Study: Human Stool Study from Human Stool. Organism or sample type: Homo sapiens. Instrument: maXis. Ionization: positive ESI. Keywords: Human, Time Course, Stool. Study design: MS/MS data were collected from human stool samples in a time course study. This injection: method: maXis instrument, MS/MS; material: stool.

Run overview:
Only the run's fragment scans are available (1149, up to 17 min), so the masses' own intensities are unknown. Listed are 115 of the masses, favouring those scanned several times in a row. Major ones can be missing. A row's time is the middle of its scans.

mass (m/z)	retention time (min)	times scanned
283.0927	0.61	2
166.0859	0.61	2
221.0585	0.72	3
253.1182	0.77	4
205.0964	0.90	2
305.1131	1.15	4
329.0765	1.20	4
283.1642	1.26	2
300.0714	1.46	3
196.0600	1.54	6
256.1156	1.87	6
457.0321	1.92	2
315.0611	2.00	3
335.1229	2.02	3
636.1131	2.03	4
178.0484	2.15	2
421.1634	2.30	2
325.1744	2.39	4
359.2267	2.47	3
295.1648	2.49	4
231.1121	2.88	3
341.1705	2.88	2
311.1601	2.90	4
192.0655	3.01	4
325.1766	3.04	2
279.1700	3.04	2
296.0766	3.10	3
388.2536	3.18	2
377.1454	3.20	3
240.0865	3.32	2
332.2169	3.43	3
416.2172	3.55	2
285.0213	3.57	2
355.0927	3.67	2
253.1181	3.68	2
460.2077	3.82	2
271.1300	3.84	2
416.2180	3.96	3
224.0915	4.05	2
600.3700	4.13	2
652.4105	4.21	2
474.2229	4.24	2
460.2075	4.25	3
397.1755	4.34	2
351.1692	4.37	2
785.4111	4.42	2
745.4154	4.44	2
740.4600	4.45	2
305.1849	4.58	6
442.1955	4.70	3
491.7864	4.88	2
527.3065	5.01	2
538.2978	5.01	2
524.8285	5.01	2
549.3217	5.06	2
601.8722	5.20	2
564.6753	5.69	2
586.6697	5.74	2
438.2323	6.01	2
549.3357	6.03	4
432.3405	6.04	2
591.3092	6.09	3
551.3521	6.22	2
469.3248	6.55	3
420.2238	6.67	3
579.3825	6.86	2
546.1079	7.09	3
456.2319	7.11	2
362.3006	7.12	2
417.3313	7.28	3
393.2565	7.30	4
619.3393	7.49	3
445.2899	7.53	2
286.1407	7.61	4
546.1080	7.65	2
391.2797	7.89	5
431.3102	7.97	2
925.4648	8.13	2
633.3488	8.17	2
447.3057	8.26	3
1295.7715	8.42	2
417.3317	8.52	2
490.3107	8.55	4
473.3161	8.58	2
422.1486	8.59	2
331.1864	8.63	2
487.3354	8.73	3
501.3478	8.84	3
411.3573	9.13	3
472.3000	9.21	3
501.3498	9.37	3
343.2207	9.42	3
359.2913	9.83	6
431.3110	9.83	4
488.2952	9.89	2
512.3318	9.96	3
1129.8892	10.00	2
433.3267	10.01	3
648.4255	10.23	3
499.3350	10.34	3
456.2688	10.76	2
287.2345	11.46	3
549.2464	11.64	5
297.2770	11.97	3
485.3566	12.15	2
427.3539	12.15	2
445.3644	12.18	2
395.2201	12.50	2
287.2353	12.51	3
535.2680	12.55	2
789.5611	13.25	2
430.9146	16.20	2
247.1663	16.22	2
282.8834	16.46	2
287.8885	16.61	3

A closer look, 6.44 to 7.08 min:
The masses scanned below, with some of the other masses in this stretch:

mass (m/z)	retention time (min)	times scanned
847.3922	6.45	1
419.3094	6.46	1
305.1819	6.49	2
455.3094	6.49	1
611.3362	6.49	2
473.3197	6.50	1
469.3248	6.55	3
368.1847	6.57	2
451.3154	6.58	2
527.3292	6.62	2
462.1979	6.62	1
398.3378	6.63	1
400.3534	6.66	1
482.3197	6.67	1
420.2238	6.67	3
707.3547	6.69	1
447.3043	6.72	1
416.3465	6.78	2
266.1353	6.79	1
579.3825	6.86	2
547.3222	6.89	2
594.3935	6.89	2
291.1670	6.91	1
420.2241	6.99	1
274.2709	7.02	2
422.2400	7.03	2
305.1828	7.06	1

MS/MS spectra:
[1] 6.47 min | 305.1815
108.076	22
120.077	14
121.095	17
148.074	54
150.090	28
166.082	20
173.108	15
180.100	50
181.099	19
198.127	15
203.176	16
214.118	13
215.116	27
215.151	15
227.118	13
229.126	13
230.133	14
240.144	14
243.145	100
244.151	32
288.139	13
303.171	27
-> Mass differences fit C3H9NO2 to 214.118. Formula candidates: C12H25N4O5+, score 0.11. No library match.

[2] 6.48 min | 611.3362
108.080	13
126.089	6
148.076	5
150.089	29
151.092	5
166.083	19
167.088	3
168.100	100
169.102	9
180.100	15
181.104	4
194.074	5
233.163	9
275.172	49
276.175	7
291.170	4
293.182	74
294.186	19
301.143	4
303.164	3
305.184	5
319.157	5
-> Tentative composition C33H47N4O7+. A better scan would help confirm this.
Assigned peaks: 293.182 C11H25N4O5+ | 275.172 C11H23N4O4+ | 168.100 C4H14N3O4+ | 166.083 C4H12N3O4+ | 150.089 C4H12N3O3+ | 148.076 C9H10NO+ | 108.080 C7H10N+

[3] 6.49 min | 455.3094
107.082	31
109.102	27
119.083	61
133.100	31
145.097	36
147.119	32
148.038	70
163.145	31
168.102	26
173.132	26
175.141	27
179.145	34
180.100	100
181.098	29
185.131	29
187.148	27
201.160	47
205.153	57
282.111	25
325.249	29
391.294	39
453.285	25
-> Mass differences fit CH2O2 + H2O to 391.294. By mass alone: 109.102 C8H13+. No formula scored well. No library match.

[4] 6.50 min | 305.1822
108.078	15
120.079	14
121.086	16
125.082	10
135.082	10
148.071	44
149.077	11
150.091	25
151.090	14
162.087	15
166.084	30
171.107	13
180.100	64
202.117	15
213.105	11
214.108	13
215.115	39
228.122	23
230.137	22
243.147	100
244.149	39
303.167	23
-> No formula scored well. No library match.

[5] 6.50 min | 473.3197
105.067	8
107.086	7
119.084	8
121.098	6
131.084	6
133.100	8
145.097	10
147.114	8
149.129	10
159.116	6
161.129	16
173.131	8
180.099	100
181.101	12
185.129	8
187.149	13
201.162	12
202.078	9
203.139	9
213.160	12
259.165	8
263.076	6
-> By mass alone: 107.086 C8H11+. Formula candidates: C24H45N2O7+, score 0.11. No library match.

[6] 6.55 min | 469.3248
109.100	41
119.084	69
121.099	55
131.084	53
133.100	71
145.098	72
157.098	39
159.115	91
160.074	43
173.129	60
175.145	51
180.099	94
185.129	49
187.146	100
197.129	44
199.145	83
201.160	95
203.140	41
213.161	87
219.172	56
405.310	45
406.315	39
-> The ion is C30H45O4+. A better scan would help confirm this. Much of the strong signal is not assigned to this ion.

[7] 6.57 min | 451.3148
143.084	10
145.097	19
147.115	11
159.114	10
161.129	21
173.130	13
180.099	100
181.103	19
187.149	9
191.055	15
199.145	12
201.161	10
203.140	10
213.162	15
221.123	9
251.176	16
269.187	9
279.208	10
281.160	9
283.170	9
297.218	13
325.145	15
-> Formula candidates: C25H43N2O5+, score 0.14. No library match.

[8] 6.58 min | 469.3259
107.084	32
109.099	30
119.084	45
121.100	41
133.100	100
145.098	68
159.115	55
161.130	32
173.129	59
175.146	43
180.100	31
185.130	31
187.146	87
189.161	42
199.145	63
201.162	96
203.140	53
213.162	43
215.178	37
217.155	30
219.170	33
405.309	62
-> The ion is C30H45O4+.

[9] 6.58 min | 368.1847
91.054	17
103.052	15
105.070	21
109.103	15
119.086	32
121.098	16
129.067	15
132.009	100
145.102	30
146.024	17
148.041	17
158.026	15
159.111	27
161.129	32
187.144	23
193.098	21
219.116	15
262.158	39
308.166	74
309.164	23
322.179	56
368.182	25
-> Tentative composition C22H26NO4+.
Assigned peaks: 368.182 precursor | 322.179 C21H24NO2+ | 308.166 C20H22NO2+ | 262.158 C19H20N+ | 219.116 C17H15+ | 148.041 C8H6NO2+ | 145.102 C11H13+ | 119.086 C9H11+ | 109.103 C8H13+ | 105.070 C8H9+ | 91.054 C7H7+

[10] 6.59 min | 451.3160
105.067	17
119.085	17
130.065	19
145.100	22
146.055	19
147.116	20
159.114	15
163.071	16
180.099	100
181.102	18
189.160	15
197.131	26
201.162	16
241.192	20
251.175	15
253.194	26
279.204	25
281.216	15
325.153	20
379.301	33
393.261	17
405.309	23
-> Tentative composition C30H43O3+. Another ion of the same compound would help confirm this. Much of the strong signal is not assigned to this ion.

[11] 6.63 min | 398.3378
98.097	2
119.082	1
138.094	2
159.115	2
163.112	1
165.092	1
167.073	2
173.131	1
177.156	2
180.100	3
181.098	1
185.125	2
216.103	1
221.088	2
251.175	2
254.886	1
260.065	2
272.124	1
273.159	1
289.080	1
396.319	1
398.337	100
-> Tentative composition C27H44NO+. A better scan would help confirm this.

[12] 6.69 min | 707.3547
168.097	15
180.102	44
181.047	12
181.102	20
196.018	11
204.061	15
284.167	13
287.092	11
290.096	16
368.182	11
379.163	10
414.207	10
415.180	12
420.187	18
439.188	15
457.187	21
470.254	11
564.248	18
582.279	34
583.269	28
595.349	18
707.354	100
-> No formula scored well. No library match.

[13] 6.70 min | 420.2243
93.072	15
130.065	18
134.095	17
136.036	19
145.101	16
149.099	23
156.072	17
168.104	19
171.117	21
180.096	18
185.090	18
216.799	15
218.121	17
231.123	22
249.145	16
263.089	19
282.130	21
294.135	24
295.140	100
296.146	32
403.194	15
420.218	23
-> By mass alone: 93.072 C7H9+. No formula scored well. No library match.

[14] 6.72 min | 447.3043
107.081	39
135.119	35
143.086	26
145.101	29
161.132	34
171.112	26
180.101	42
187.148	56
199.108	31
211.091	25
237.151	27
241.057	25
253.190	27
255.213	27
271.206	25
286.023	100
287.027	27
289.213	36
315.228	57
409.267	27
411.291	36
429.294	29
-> Mass differences fit H2O to 429.294. By mass alone: 135.119 C10H15+. No formula scored well. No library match.

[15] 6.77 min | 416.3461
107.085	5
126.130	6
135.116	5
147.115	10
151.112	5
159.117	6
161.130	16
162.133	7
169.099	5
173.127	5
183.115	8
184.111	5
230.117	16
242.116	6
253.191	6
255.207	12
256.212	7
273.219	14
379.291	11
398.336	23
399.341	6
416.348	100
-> Mass differences fit H2O to 398.336. By mass alone: 126.130 C8H16N+. No formula scored well. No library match.

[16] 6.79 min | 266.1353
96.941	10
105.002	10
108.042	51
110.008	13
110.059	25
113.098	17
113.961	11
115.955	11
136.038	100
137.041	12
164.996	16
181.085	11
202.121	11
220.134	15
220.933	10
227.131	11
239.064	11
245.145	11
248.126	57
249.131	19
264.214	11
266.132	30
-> Mass differences fit H2O to 248.126, CH2O2 + H2O to 202.121. Formula candidates: C14H20NO4+, score 0.62. If right, neutral C14H19NO4, [M+H]+. Assuming C14H20NO4+: fragments: 248.126 C14H18NO3+, 220.134 C13H18NO2+, 181.085 C10H13O3+, 136.038 C7H6NO2+, 110.059 C6H8NO+. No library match.

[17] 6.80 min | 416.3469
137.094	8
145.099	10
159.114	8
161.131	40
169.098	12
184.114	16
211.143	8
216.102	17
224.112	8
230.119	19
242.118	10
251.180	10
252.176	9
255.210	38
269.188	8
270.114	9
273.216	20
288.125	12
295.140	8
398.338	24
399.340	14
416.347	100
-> The ion is C27H46NO2+. A better scan would help confirm this.

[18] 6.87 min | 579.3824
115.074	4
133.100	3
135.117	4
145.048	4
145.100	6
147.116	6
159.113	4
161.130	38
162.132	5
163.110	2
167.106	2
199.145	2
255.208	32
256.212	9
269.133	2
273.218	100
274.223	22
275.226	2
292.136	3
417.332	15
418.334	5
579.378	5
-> Likely Timosaponin a1, CC1CCC2(OC1)OC1CC3C4CCC5CC(OC6OC(CO)C(O)C(O)C6O)CCC5(C)C4CCC3(C)C1C2C or a close isomer (C33H54O8, [M+H]+).
Possible structures (probability): Timosaponin a1, CC1CCC2(OC1)OC1CC3C4CCC5CC(OC6OC(CO)C(O)C(O)C6O)CCC5(C)C4CCC3(C)C1C2C as [M+H]+ (0.10) | Asparagoside B, CC(CCC1(O)OC2CC3C4CCC5CC(O)CCC5(C)C4CCC3(C)C2C1C)COC1OC(CO)C(O)C(O)C1O as [M+H-H2O]+ (0.07) | something else (0.83)
Assigned peaks: 417.332 C27H45O3+ | 273.218 C19H29O+ | 255.208 C19H27+ | 147.116 C11H15+ | 145.100 C11H13+

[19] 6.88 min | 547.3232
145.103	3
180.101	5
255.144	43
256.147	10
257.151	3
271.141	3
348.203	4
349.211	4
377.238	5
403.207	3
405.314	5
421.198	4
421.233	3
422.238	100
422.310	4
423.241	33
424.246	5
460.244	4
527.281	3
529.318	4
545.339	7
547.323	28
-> C32H43N4O4+; most likely C32H42N4O4 as [M+H]+. No structure assigned. Class: Tetrapyrroles and derivatives.
Assigned peaks: 547.323 precursor | 529.318 C32H41N4O3+ | 422.310 C28H40NO2+ | 377.238 C23H29N4O+ | 255.144 C11H19N4O3+

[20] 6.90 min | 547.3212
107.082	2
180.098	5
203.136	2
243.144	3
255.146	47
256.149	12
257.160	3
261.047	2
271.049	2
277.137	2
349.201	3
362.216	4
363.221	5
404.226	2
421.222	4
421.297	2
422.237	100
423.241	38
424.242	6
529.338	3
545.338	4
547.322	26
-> C32H43N4O4+; most likely C32H42N4O4 as [M+H]+. No structure assigned. Class: Tetrapyrroles and derivatives.
Assigned peaks: 547.322 precursor | 421.222 C24H29N4O3+ | 363.221 C22H27N4O+ | 255.146 C11H19N4O3+ | 180.098 C5H14N3O4+

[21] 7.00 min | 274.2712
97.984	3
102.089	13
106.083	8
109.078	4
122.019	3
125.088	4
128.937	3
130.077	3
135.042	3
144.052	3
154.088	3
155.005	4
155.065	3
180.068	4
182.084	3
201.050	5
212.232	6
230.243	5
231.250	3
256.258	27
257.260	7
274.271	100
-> Tentative composition C16H36NO2+. A better scan would help confirm this.

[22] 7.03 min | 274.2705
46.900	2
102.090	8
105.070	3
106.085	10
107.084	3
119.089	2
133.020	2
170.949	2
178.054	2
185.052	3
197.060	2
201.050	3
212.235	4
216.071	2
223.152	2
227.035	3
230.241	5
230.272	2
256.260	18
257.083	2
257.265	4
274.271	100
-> The ion is C16H36NO2+. A better scan would help confirm this.

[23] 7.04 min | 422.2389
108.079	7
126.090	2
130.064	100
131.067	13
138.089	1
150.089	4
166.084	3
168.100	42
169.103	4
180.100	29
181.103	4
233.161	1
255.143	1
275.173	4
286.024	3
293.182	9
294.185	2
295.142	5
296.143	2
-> C25H32N3O3+; most likely C25H31N3O3 as [M+H]+. No structure assigned.
Assigned peaks: 295.142 C18H19N2O2+ | 180.100 C10H14NO2+ | 130.064 C9H8N+ | 108.079 C7H10N+

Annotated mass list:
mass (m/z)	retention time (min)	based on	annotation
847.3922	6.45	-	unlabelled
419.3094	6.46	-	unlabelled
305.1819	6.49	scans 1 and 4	unlabelled
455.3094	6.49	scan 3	unlabelled
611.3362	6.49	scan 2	tentatively C33H47N4O7+
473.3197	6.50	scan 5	unlabelled
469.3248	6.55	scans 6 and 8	probably C30H45O4+ (the spectrum may be mixed)
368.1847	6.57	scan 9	tentatively C22H26NO4+
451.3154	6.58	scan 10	tentatively C30H43O3+ (the spectrum may be mixed)
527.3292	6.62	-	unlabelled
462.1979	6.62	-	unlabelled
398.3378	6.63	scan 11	tentatively C27H44NO+
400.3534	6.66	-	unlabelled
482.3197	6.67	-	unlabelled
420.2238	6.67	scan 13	unlabelled
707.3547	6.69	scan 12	unlabelled
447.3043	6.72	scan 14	unlabelled
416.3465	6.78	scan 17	probably C27H46NO2+
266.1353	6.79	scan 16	unlabelled
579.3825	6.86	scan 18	likely Timosaponin a1 or an isomer, C33H54O8 [M+H]+
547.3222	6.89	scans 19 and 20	probably C32H42N4O4 [M+H]+
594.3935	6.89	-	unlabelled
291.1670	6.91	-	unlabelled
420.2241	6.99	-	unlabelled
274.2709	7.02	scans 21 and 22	tentatively C16H36NO2+
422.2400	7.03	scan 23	probably C25H31N3O3 [M+H]+
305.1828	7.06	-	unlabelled